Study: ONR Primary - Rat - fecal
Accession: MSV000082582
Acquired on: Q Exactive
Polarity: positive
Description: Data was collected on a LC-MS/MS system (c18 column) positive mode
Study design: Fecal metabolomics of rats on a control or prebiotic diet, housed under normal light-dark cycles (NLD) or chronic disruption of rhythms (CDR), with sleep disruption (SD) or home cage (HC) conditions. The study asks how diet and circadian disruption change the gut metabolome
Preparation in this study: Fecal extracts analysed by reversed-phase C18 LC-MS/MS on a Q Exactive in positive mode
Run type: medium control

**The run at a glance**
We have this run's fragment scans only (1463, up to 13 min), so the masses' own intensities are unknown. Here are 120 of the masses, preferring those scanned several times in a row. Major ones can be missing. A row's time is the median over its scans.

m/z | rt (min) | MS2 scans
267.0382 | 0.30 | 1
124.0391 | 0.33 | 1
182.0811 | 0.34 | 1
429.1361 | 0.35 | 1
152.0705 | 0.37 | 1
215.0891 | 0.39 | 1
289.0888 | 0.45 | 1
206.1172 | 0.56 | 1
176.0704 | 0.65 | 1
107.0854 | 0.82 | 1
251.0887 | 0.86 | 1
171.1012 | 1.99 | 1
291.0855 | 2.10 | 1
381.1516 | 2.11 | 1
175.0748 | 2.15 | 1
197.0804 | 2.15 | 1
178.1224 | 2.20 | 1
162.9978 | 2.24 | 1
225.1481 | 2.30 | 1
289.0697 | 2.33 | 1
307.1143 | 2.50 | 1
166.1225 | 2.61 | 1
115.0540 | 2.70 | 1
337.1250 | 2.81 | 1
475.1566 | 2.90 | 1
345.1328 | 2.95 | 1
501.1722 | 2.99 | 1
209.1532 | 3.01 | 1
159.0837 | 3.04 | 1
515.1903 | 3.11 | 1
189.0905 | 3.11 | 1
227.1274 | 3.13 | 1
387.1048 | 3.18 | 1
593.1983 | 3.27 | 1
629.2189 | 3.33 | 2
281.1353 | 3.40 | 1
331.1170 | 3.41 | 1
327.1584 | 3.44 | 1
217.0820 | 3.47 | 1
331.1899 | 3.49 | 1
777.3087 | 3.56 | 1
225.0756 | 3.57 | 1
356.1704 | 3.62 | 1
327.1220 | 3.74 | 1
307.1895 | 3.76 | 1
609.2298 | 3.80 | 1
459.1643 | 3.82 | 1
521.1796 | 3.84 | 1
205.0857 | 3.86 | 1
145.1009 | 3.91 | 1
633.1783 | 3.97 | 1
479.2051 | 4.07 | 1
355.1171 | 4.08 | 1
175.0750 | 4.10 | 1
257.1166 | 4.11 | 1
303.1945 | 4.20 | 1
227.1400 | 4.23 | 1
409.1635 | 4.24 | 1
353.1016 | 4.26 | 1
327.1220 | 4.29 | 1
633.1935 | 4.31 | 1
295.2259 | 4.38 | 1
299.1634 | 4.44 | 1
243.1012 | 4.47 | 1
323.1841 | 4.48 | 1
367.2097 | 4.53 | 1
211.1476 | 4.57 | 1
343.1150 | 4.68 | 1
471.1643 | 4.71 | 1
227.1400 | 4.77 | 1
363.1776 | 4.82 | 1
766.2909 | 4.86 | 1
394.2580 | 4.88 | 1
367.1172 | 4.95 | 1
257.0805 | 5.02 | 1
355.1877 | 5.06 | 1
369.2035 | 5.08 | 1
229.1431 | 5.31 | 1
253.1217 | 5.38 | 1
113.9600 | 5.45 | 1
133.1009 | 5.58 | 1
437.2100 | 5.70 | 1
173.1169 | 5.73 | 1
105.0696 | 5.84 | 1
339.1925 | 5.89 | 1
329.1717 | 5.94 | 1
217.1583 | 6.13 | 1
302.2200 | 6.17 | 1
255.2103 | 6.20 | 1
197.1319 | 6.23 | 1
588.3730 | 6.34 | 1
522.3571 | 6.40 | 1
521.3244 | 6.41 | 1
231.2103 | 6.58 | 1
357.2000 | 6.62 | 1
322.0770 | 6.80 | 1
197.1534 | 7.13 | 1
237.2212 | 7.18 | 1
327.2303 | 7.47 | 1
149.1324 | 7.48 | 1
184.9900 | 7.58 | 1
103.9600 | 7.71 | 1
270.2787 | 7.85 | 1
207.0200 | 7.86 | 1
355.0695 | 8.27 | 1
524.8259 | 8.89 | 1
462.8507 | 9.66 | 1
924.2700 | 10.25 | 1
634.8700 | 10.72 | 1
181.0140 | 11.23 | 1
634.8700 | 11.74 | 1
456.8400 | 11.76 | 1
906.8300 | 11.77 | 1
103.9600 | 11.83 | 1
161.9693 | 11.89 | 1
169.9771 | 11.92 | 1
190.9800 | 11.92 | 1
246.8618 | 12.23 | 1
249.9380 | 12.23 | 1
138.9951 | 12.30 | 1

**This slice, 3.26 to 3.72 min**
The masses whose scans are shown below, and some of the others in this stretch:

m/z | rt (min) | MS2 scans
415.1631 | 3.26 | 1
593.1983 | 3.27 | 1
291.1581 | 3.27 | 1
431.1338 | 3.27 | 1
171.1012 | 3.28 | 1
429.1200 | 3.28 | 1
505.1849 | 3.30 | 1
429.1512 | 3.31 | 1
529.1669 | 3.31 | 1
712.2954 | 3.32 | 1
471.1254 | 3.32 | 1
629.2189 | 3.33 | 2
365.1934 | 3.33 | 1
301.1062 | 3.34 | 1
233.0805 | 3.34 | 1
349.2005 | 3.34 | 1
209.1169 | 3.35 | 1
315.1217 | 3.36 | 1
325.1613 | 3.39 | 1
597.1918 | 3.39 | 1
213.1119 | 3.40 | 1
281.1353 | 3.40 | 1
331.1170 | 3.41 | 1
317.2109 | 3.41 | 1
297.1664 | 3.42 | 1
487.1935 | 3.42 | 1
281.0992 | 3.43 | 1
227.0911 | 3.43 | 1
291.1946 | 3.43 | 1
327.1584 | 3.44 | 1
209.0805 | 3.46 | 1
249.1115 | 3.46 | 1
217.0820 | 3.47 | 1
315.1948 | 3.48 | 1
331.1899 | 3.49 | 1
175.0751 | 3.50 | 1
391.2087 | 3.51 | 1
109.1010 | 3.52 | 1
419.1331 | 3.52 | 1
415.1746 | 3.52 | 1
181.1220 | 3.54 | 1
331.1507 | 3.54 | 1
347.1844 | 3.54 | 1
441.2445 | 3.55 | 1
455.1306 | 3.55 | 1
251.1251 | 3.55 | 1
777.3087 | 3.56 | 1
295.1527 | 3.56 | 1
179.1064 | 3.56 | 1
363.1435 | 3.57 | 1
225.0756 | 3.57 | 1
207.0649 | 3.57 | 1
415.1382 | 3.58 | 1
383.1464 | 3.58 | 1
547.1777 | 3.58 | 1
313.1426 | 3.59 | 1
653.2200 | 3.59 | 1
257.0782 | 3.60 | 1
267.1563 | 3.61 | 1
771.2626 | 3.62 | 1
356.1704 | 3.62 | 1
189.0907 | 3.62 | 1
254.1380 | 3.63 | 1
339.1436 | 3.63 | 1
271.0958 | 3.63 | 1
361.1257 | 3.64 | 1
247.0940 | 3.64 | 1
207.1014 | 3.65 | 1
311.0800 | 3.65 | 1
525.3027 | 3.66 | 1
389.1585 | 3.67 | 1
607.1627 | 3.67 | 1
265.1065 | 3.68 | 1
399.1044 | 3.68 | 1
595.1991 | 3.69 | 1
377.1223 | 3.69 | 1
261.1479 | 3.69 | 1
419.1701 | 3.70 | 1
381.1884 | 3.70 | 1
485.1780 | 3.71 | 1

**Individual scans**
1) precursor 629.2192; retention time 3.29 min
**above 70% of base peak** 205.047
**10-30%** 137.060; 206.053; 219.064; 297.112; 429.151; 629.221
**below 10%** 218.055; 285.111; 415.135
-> Likely formula C30H38O13 ([M+Na]+, ion C30H38NaO13+). Confidence 0.97.
Possible structures for C30H38O13 [M+Na]+ (probability):
- COc1cc(C(O)C(CO)Oc2c(OC)cc(C(O)C(CO)Oc3c(OC)cc(CO)cc3OC)cc2OC)ccc1O (in silico) 0.19
- something else 0.81
Assigned peaks:
- 629.221 = precursor
- 429.151 = C21H26NaO8+
- 415.135 = C20H24NaO8+
- 297.112 = C18H17O4+
- 285.111 = C17H17O4+
- 219.064 = C10H12NaO4+
- 205.047 = C9H10NaO4+
- 137.060 = C8H9O2+

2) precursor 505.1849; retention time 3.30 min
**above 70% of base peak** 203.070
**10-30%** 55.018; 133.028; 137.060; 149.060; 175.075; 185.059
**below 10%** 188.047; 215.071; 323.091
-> Best ion formula, uncertain: C29H29O8+. Another ion of the same compound would help confirm this. Confidence 0.71.
Assigned peaks:
- 323.091 = C19H15O5+
- 215.071 = C13H11O3+
- 203.070 = C12H11O3+
- 185.059 = C12H9O2+
- 175.075 = C11H11O2+
- 149.060 = C9H9O2+
- 137.060 = C8H9O2+
- 133.028 = C8H5O2+
- 55.018 = C3H3O+

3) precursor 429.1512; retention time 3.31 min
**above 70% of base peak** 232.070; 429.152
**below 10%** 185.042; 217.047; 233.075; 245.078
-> Tentatively COc1cc(C(O)C(CO)Oc2c(OC)cc(C=CCO)cc2OC)ccc1O (C21H26O8, [M+Na]+). Confidence 0.60.
Possible structures for C21H26O8 [M+Na]+ (probability):
- COc1cc(C(O)C(CO)Oc2c(OC)cc(C=CCO)cc2OC)ccc1O 0.60
- COc1ccc(C(O)C(CO)Oc2c(OC)cc(C=CCO)cc2OC)cc1O 0.04
- something else 0.36
Assigned peaks:
- 429.152 = precursor
- 232.070 = C11H13NaO4+•
- 217.047 = C10H10NaO4+

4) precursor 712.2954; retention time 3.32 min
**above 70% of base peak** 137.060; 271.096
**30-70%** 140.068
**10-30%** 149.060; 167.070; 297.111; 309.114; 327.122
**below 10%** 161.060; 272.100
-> Likely formula C37H42O13 ([M+NH4]+, ion C37H46NO13+). Confidence 0.79.
Assigned peaks:
- 327.122 = C19H19O5+
- 309.114 = C22H15NO+•
- 297.111 = C18H17O4+
- 271.096 = C16H15O4+
- 167.070 = C9H11O3+
- 161.060 = C10H9O2+
- 149.060 = C9H9O2+
- 137.060 = C8H9O2+

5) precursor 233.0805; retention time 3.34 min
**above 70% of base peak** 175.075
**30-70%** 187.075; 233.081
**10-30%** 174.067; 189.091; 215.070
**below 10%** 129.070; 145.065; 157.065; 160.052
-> The ion is C13H13O4+. Confidence 1.00.
Assigned peaks:
- 233.081 = precursor
- 215.070 = C13H11O3+ loss of H2O
- 189.091 = C12H13O2+ loss of CO2
- 187.075 = C12H11O2+ loss of CH2O2
- 175.075 = C11H11O2+ loss of C2H2O2
- 174.067 = C11H10O2+•
- 157.065 = C11H9O+ loss of C2H4O3
- 145.065 = C10H9O+ loss of C3H4O3
- 129.070 = C10H9+

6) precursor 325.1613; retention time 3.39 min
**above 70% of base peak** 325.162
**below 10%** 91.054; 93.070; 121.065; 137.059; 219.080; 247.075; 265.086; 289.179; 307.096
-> Best ion formula, uncertain: C15H26NaO6+. Confidence 0.61.
Assigned peaks:
- 325.162 = precursor
- 137.059 = C8H9O2+
- 121.065 = C8H9O+
- 93.070 = C7H9+
- 91.054 = C7H7+

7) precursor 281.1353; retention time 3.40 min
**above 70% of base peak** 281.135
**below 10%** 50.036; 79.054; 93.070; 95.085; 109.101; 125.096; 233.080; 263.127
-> The ion is C13H22NaO5+. Another ion of the same compound would help confirm this. Confidence 0.91.
Assigned peaks:
- 281.135 = precursor
- 125.096 = C8H13O+
- 109.101 = C8H13+
- 95.085 = C7H11+
- 93.070 = C7H9+
- 79.054 = C6H7+

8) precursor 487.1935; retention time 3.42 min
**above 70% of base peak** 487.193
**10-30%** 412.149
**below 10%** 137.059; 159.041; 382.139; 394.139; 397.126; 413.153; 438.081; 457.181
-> Likely formula C24H32O9 ([M+Na]+, ion C24H32NaO9+). Confidence 0.95. Likely class: 2-arylbenzofuran flavonoids.
Possible structures for C24H32O9 [M+Na]+ (probability):
- COc1cc(C2Oc3c(OC)cc(CCCO)cc3C2CO)cc(OC)c1OC(CO)CO 0.49
- COc1cc(CC=Cc2cc(OC)c(OCC(O)CO)c(OC)c2)ccc1OCC(O)CO 0.06
- COc1cc(C2Oc3c(OC)cc(CCCO)cc3C2CO)cc(CO)c1OC(CO)CO 0.04
- something else 0.41
Assigned peaks:
- 487.193 = precursor
- 412.149 = C21H25NaO7+•
- 397.126 = C20H22NaO7+ loss of C4H10O2
- 382.139 = C20H23NaO6+•
- 159.041 = C8H8NaO2+

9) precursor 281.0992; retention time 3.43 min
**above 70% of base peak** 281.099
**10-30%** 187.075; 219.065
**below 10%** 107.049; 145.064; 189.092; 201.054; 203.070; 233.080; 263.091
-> Best ion formula, uncertain: C12H18NaO6+. Another ion of the same compound would help confirm this. Confidence 0.83.
Assigned peaks:
- 281.099 = precursor
- 203.070 = C12H11O3+
- 189.092 = C12H13O2+
- 187.075 = C12H11O2+
- 145.064 = C10H9O+
- 107.049 = C7H7O+

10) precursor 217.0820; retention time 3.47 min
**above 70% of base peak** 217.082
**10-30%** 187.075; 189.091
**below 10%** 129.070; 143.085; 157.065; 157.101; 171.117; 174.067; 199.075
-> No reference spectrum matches. No confident formula.

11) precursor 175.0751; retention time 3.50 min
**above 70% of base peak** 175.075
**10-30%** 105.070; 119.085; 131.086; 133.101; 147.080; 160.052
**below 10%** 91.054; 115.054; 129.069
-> The ion is C11H11O2+. A better scan would help confirm this. Confidence 0.96.
Possible structures for C11H12O3 [M+H-H2O]+ (probability):
- methyl 4-methoxycinnamate, COC(=O)C=Cc1ccc(OC)cc1 0.36
- Dehydrozingerone, COc1cc(C=CC(C)=O)ccc1O 0.04
- something else 0.60
Assigned peaks:
- 175.075 = precursor
- 160.052 = C10H8O2+•
- 147.080 = C10H11O+ loss of CO
- 131.086 = C10H11+ loss of CO2
- 129.069 = C10H9+ loss of CH2O2
- 119.085 = C9H11+ loss of C2O2
- 115.054 = C9H7+ loss of C2H4O2
- 105.070 = C8H9+ loss of C3H2O2
- 91.054 = C7H7+ loss of C4H4O2

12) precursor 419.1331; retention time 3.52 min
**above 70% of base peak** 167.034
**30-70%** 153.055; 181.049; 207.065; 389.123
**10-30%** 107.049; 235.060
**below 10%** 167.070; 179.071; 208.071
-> The ion is C21H23O9+. Confidence 0.97.
Assigned peaks:
- 389.123 = C20H21O8+ loss of CH2O
- 235.060 = C12H11O5+
- 207.065 = C11H11O4+
- 181.049 = C9H9O4+
- 179.071 = C10H11O3+
- 167.070 = C9H11O3+
- 167.034 = C8H7O4+
- 153.055 = C8H9O3+
- 107.049 = C7H7O+

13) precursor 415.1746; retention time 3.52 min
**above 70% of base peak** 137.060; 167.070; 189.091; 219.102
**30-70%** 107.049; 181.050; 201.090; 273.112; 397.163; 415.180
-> The ion is C23H27O7+. Confidence 0.99.
Assigned peaks:
- 415.180 = precursor
- 273.112 = C16H17O4+
- 219.102 = C13H15O3+
- 201.090 = C13H13O2+
- 189.091 = C12H13O2+
- 181.050 = C9H9O4+
- 167.070 = C9H11O3+
- 137.060 = C8H9O2+
- 107.049 = C7H7O+

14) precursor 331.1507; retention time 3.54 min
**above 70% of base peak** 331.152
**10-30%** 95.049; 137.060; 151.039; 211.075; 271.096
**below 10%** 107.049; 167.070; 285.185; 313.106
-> Best ion formula, uncertain: C17H24NaO5+. The call may need more than this one scan. Confidence 0.57.
Assigned peaks:
- 331.152 = precursor
- 211.075 = C14H11O2+
- 167.070 = C9H11O3+
- 151.039 = C8H7O3+
- 137.060 = C8H9O2+
- 107.049 = C7H7O+
- 95.049 = C6H7O+

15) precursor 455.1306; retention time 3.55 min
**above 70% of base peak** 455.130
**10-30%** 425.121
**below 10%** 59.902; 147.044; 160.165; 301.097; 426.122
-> Likely formula C22H24O9 ([M+Na]+, ion C22H24NaO9+). Confidence 0.74.
Possible structures for C22H24O9 [M+Na]+ (probability):
- Agecorynin C, COc1cc(OC)c(-c2cc(=O)c3c(OC)c(OC)c(OC)c(OC)c3o2)cc1OC 0.33
- something else 0.67
Assigned peaks:
- 455.130 = precursor
- 425.121 = C21H22NaO8+ loss of CH2O
- 147.044 = C9H7O2+

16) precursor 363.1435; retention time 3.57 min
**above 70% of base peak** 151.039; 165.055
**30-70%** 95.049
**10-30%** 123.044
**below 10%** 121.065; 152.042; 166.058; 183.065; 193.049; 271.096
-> The ion is C19H23O7+. Confidence 1.00. Likely class: Prenol lipids.
Assigned peaks:
- 271.096 = C16H15O4+ loss of C3H8O3
- 193.049 = C10H9O4+
- 165.055 = C9H9O3+
- 151.039 = C8H7O3+
- 123.044 = C7H7O2+
- 121.065 = C8H9O+
- 95.049 = C6H7O+

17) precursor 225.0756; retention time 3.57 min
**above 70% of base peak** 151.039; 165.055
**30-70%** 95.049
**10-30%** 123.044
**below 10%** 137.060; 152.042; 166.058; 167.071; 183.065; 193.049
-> The ion is C11H13O5+. Confidence 1.00.
Assigned peaks:
- 193.049 = C10H9O4+ loss of CH4O
- 183.065 = C9H11O4+ loss of C2H2O
- 167.071 = C9H11O3+ loss of C2H2O2
- 165.055 = C9H9O3+ loss of C2H4O2
- 151.039 = C8H7O3+ loss of C3H6O2
- 137.060 = C8H9O2+ loss of C3H4O3
- 123.044 = C7H7O2+
- 95.049 = C6H7O+

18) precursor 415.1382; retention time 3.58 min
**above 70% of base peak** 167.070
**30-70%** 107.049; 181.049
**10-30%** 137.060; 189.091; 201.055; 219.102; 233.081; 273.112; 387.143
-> The ion is C22H23O8+. Confidence 0.99.
Possible structures (probability):
- COc1cc(C=C(C=O)C(C=O)=Cc2cc(OC)c(O)c(OC)c2)cc(OC)c1O as [M+H]+ 0.19
- C=C(C(=O)c1cc(OC)c(O)c(OC)c1)C(CO)C(=O)c1cc(OC)c(O)c(OC)c1 as [M+H-H2O]+ 0.07
- COc1cc(C2OC(=O)C3C(c4cc(OC)c(O)c(OC)c4)OCC23)cc(OC)c1O as [M+H-H2O]+ (in silico) 0.04
- something else 0.70
Assigned peaks:
- 387.143 = C21H23O7+ loss of CO
- 273.112 = C16H17O4+
- 233.081 = C13H13O4+
- 219.102 = C13H15O3+
- 201.055 = C12H9O3+
- 189.091 = C12H13O2+
- 181.049 = C9H9O4+
- 167.070 = C9H11O3+
- 137.060 = C8H9O2+
- 107.049 = C7H7O+

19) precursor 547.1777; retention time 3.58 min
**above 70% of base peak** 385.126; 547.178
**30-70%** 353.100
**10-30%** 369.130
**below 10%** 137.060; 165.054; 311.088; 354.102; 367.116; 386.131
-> Likely formula C25H32O12 ([M+Na]+, ion C25H32NaO12+). Confidence 0.97. Likely class: Prenol lipids.
Possible structures for C25H32O12 [M+Na]+ (probability):
- Ligstroside, CC=C1C(OC2OC(CO)C(O)C(O)C2O)OC=C(C(=O)OC)C1CC(=O)OCCc1ccc(O)cc1 0.50
- CC=C1C(OC2OC(CO)C(O)C(O)C2O)OC=C(C(=O)OC)C1CC(=O)Oc1ccccc1CCO 0.04
- something else 0.46
Assigned peaks:
- 547.178 = precursor
- 385.126 = C19H22NaO7+
- 369.130 = C19H22NaO6+
- 367.116 = C19H20NaO6+
- 353.100 = C18H18NaO6+
- 311.088 = C16H16NaO5+
- 165.054 = C9H9O3+
- 137.060 = C8H9O2+

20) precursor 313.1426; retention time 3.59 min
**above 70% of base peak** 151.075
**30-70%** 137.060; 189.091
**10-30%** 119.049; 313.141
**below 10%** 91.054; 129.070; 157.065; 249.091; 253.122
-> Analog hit: 1-(4-hydroxy-3-methoxyphenyl)-6-methoxy-2,3-dimethyl-3,4-dihydro-1H-naphthalene-2,7-diol | COc1cc(C2c3cc(O)c(OC)cc3CC(C)C2(C)O)ccc1O | [M+H-H2O]+ | delta -14.0157 | -CH2. Ion formula C19H21O4+. The formula is firmer than the structure.
Assigned peaks:
- 313.141 = precursor
- 189.091 = C12H13O2+
- 157.065 = C11H9O+
- 151.075 = C9H11O2+
- 137.060 = C8H9O2+
- 129.070 = C10H9+
- 119.049 = C8H7O+
- 91.054 = C7H7+

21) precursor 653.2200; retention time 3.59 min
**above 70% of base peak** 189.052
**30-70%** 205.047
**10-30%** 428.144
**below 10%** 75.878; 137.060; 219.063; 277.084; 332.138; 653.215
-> Likely formula C32H38O13 ([M+Na]+, ion C32H38NaO13+). A better scan would help confirm this. Confidence 0.75.
Assigned peaks:
- 653.215 = precursor
- 428.144 = C21H25NaO8+•
- 205.047 = C9H10NaO4+
- 189.052 = C9H10NaO3+
- 137.060 = C8H9O2+

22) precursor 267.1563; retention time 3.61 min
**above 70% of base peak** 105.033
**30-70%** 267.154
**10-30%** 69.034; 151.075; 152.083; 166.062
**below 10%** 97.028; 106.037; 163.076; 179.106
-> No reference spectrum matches. No confident formula. Low-mass fragments fit 69.034 C4H5O+.

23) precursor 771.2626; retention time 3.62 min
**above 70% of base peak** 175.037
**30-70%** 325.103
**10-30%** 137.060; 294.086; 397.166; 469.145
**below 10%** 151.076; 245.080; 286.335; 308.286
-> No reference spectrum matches. No confident formula. Low-mass fragments fit 151.076 C9H11O2+, 137.060 C8H9O2+.

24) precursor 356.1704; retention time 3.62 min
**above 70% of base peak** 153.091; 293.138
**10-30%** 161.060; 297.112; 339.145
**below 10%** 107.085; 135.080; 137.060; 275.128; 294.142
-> Likely formula C17H22O7 ([M+NH4]+, ion C17H26NO7+). Confidence 0.96.
Assigned peaks:
- 293.138 = C16H21O5+ loss of CH5NO2
- 275.128 = C16H19O4+
- 161.060 = C10H9O2+
- 153.091 = C9H13O2+
- 137.060 = C8H9O2+
- 135.080 = C9H11O+
- 107.085 = C8H11+

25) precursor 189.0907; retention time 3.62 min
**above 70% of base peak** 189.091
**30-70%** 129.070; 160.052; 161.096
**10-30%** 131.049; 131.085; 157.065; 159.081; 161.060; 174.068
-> The ion is C12H13O2+. Confidence 1.00.
Assigned peaks:
- 189.091 = precursor
- 174.068 = C11H10O2+•
- 161.096 = C11H13O+ loss of CO
- 161.060 = C10H9O2+ loss of C2H4
- 160.052 = C10H8O2+•
- 159.081 = C11H11O+ loss of CH2O
- 157.065 = C11H9O+ loss of CH4O
- 131.085 = C10H11+ loss of C2H2O2
- 131.049 = C9H7O+ loss of C3H6O
- 129.070 = C10H9+ loss of C2H4O2

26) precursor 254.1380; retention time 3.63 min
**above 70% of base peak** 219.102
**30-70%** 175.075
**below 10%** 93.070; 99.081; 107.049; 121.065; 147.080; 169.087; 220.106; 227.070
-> Likely formula C13H16O4 ([M+NH4]+, ion C13H20NO4+). Confidence 0.90.
Assigned peaks:
- 219.102 = C13H15O3+ loss of H2O + NH3
- 175.075 = C11H11O2+
- 169.087 = C9H13O3+ loss of C4H7NO
- 147.080 = C10H11O+
- 121.065 = C8H9O+
- 107.049 = C7H7O+
- 99.081 = C6H11O+
- 93.070 = C7H9+

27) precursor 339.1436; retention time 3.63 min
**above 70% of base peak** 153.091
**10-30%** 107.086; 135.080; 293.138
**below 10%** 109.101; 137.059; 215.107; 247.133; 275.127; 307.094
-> Appears at about the same time as scan 24, and together they fit one molecule, C17H22O7, as [M+NH4]+ there and [M+H]+ here. The ion is then C17H23O7+.
Assigned peaks:
- 293.138 = C16H21O5+ loss of CH2O2
- 275.127 = C16H19O4+ loss of CH2O2 + H2O
- 247.133 = C15H19O3+ loss of C2H4O4
- 215.107 = C14H15O2+
- 153.091 = C9H13O2+
- 137.059 = C8H9O2+
- 135.080 = C9H11O+
- 109.101 = C8H13+
- 107.086 = C8H11+

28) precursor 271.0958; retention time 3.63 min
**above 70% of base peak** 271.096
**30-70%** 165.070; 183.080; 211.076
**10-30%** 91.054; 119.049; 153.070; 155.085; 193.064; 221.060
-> [M+H]+ of C16H14O4; a weak lead is COc1cc(C=Cc2ccc(O)c(C=O)c2)ccc1O or something close to it. Confidence 0.50. Likely class: Stilbenes.
Possible structures for C16H14O4 [M+H]+ (probability):
- COc1cc(C=Cc2ccc(O)c(C=O)c2)ccc1O 0.12
- COc1cc(C=Cc2ccc(O)cc2)cc(C=O)c1O (in silico) 0.05
- something else 0.83
Assigned peaks:
- 271.096 = precursor
- 221.060 = C15H9O2+
- 211.076 = C14H11O2+ loss of C2H4O2
- 193.064 = C14H9O+ loss of C2H6O3
- 183.080 = C13H11O+ loss of C3H4O3
- 165.070 = C13H9+
- 155.085 = C12H11+
- 153.070 = C12H9+
- 119.049 = C8H7O+
- 91.054 = C7H7+

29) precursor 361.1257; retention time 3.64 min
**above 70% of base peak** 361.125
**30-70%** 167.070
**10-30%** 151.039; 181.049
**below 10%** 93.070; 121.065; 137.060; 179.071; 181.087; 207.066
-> Elutes with scan 24, and together they fit one molecule, C17H22O7, as [M+NH4]+ there and [M+Na]+ here. Going by this scan only: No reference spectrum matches. No confident formula. Low-mass fragments fit 121.065 C8H9O+, 93.070 C7H9+.

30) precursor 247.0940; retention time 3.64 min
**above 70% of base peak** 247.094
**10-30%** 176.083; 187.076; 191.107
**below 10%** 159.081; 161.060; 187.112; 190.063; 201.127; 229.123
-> Best ion formula, uncertain: C12H16NaO4+. Another ion of the same compound would help confirm this. Confidence 0.87.
Assigned peaks:
- 247.094 = precursor
- 187.076 = C12H11O2+
- 176.083 = C11H12O2+•
- 161.060 = C10H9O2+
- 159.081 = C11H11O+

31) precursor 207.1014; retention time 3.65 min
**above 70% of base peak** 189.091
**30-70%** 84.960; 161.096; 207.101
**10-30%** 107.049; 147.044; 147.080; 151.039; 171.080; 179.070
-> The ion is C12H15O3+. Confidence 1.00.
Assigned peaks:
- 207.101 = precursor
- 189.091 = C12H13O2+ loss of H2O
- 179.070 = C10H11O3+ loss of C2H4
- 171.080 = C12H11O+ loss of 2 H2O
- 161.096 = C11H13O+ loss of CH2O2
- 151.039 = C8H7O3+ loss of C4H8
- 147.080 = C10H11O+ loss of C2H4O2
- 147.044 = C9H7O2+ loss of C3H8O
- 107.049 = C7H7O+

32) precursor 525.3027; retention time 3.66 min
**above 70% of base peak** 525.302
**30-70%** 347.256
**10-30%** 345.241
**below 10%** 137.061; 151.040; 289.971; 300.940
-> Likely formula C26H46O9 ([M+Na]+, ion C26H46NaO9+). Confidence 0.92.
Assigned peaks:
- 525.302 = precursor
- 347.256 = C20H36NaO3+
- 345.241 = C20H34NaO3+
- 151.040 = C8H7O3+
- 137.061 = C8H9O2+

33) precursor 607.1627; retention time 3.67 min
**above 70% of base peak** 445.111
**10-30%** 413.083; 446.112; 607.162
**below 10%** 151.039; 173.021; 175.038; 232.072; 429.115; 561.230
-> Likely formula C26H32O15 ([M+Na]+, ion C26H32NaO15+). Confidence 1.00.
Possible structures for C26H32O15 [M+Na]+ (probability):
- COC(=O)C1=COC(OC2OC(CO)C(O)C(O)C2O)C2C(CO)C(O)C(OC(=O)C=Cc3ccc(O)c(O)c3)C12 0.06
- COC(=O)C1=COC(OC2OC(OC)C(O)C(O)C2O)C2C(CO)C(O)C(OC(=O)C=Cc3ccc(O)c(O)c3)C12 0.05
- something else 0.89
Assigned peaks:
- 607.162 = precursor
- 445.111 = C20H22NaO10+
- 413.083 = C19H18NaO9+
- 173.021 = C8H6NaO3+
- 151.039 = C8H7O3+

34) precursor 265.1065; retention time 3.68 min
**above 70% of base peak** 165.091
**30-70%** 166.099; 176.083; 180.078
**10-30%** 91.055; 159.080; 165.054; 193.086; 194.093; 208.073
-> The ion is C14H17O5+. Confidence 0.93.
Assigned peaks:
- 208.073 = C11H12O4+•
- 194.093 = C11H14O3+•
- 193.086 = C11H13O3+ loss of C3H4O2
- 180.078 = C10H12O3+•
- 176.083 = C11H12O2+•
- 166.099 = C10H14O2+•
- 165.091 = C10H13O2+
- 165.054 = C9H9O3+
- 159.080 = C11H11O+
- 91.055 = C7H7+

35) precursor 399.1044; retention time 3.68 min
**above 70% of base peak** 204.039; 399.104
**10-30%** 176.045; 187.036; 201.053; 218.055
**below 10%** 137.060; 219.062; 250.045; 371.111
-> Likely formula C19H20O8 ([M+Na]+, ion C19H20NaO8+). Confidence 0.84.
Possible structures for C19H20O8 [M+Na]+ (probability):
- COc1cc(C(=O)C(CO)Oc2c(OC)cc(C=O)cc2OC)ccc1O (in silico) 0.09
- COc1cc(C(=O)COc2c(OC)cc(C=O)cc2OC)cc(OC)c1O (in silico) 0.08
- COC1=CC(=O)C(CCCCCC2=C(O)C(=O)C(OC)=CC2=O)=C(O)C1=O 0.03
- something else 0.80
Assigned peaks:
- 399.104 = precursor
- 371.111 = C18H20NaO7+ loss of CO
- 219.062 = C10H12NaO4+
- 218.055 = C10H11NaO4+•
- 204.039 = C9H9NaO4+•
- 201.053 = C10H10NaO3+
- 187.036 = C9H8NaO3+
- 176.045 = C8H9NaO3+•
- 137.060 = C8H9O2+

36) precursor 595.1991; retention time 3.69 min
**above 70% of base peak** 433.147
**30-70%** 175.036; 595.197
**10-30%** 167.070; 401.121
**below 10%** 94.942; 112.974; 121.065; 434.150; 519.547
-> Likely formula C26H36O14 ([M+Na]+, ion C26H36NaO14+). Confidence 0.94.
Assigned peaks:
- 595.197 = precursor
- 433.147 = C20H26NaO9+
- 401.121 = C19H22NaO8+
- 175.036 = C8H8NaO3+
- 167.070 = C9H11O3+
- 121.065 = C8H9O+

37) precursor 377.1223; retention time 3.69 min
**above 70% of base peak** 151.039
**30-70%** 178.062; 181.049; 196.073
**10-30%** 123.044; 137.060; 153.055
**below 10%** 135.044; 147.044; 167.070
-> Appears at about the same time as scan 35, and the two masses fit one molecule, C19H20O8, as [M+Na]+ there and [M+H]+ here. So this ion is probably C19H21O8+.
Assigned peaks:
- 196.073 = C10H12O4+•
- 181.049 = C9H9O4+
- 178.062 = C10H10O3+•
- 167.070 = C9H11O3+
- 153.055 = C8H9O3+
- 151.039 = C8H7O3+
- 147.044 = C9H7O2+
- 137.060 = C8H9O2+
- 135.044 = C8H7O2+
- 123.044 = C7H7O2+

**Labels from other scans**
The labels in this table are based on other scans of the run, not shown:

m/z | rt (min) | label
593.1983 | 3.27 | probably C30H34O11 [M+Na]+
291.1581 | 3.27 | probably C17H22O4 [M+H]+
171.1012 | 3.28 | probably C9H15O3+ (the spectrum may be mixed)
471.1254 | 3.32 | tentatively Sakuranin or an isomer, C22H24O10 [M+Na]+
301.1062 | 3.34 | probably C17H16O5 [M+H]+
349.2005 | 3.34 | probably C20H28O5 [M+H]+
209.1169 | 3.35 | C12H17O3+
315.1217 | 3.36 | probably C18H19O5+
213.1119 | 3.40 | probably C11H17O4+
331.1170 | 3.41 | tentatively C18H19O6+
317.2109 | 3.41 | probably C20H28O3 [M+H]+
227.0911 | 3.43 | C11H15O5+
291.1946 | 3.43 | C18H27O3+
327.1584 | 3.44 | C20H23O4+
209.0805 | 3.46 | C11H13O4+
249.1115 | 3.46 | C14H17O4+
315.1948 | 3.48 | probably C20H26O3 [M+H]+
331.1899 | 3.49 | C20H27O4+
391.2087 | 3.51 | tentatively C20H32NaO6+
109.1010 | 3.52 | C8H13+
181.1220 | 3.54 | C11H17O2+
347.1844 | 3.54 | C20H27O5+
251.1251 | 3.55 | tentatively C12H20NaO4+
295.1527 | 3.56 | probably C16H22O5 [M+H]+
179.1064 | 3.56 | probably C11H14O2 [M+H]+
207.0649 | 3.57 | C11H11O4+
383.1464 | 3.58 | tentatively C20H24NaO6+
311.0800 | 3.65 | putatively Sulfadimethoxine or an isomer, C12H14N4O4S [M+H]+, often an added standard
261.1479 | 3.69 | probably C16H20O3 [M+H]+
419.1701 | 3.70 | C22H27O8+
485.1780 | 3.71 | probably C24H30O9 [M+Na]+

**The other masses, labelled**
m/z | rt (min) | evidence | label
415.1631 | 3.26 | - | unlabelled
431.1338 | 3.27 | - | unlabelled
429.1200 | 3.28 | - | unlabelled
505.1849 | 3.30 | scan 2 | tentatively C29H29O8+
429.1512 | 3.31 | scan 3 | tentatively COc1cc(C(O)C(CO)Oc2c(OC)cc(C=CCO)cc2OC)ccc1O, C21H26O8 [M+Na]+
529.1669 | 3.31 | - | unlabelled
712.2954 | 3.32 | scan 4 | probably C37H42O13 [M+NH4]+
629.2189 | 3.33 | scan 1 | probably C30H38O13 [M+Na]+
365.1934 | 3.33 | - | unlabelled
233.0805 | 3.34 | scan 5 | C13H13O4+
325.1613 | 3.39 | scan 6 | tentatively C15H26NaO6+
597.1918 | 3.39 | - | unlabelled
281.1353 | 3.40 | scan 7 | probably C13H22NaO5+
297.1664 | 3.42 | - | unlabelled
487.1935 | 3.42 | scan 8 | probably C24H32O9 [M+Na]+
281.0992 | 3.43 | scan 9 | tentatively C12H18NaO6+
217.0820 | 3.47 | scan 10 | unlabelled
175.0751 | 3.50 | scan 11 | probably C11H11O2+
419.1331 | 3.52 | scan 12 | C21H23O9+
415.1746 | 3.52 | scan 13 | C23H27O7+
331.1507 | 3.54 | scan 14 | tentatively C17H24NaO5+
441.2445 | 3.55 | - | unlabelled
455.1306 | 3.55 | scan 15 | probably C22H24O9 [M+Na]+
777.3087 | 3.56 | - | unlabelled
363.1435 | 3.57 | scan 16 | C19H23O7+
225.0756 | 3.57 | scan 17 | C11H13O5+
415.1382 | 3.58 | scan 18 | C22H23O8+
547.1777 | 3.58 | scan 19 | probably C25H32O12 [M+Na]+
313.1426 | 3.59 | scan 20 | C19H21O4+
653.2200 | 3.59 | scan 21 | probably C32H38O13 [M+Na]+
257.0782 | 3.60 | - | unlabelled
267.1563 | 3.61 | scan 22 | unlabelled
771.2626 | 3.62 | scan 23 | unlabelled
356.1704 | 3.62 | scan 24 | probably C17H22O7 [M+NH4]+
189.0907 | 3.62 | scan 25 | C12H13O2+
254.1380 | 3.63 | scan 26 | probably C13H16O4 [M+NH4]+
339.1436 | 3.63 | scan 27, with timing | probably [M+H]+ of the molecule that gives 356.1704 (C17H22O7)
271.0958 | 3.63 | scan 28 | tentatively COc1cc(C=Cc2ccc(O)c(C=O)c2)ccc1O or an isomer, C16H14O4 [M+H]+
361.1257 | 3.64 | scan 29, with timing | probably [M+Na]+ of the molecule that gives 356.1704 (C17H22O7)
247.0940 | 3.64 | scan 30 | tentatively C12H16NaO4+
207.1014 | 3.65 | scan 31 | C12H15O3+
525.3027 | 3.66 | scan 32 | probably C26H46O9 [M+Na]+
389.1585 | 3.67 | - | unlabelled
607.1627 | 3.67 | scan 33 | probably C26H32O15 [M+Na]+
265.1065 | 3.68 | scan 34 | C14H17O5+
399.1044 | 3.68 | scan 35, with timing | probably [M+Na]+ of the molecule that gives 377.1223 (C19H20O8)
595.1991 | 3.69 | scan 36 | probably C26H36O14 [M+Na]+
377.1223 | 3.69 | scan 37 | probably C19H20O8 [M+H]+
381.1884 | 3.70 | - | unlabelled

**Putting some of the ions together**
- At 3.62 min, 3 masses probably come from one molecule, C17H22O7: 356.1704 [M+NH4]+, 339.1436 [M+H]+ and 361.1257 [M+Na]+.
- At 3.69 min, 2 masses probably come from one molecule, C19H20O8: 377.1223 [M+H]+ and 399.1044 [M+Na]+.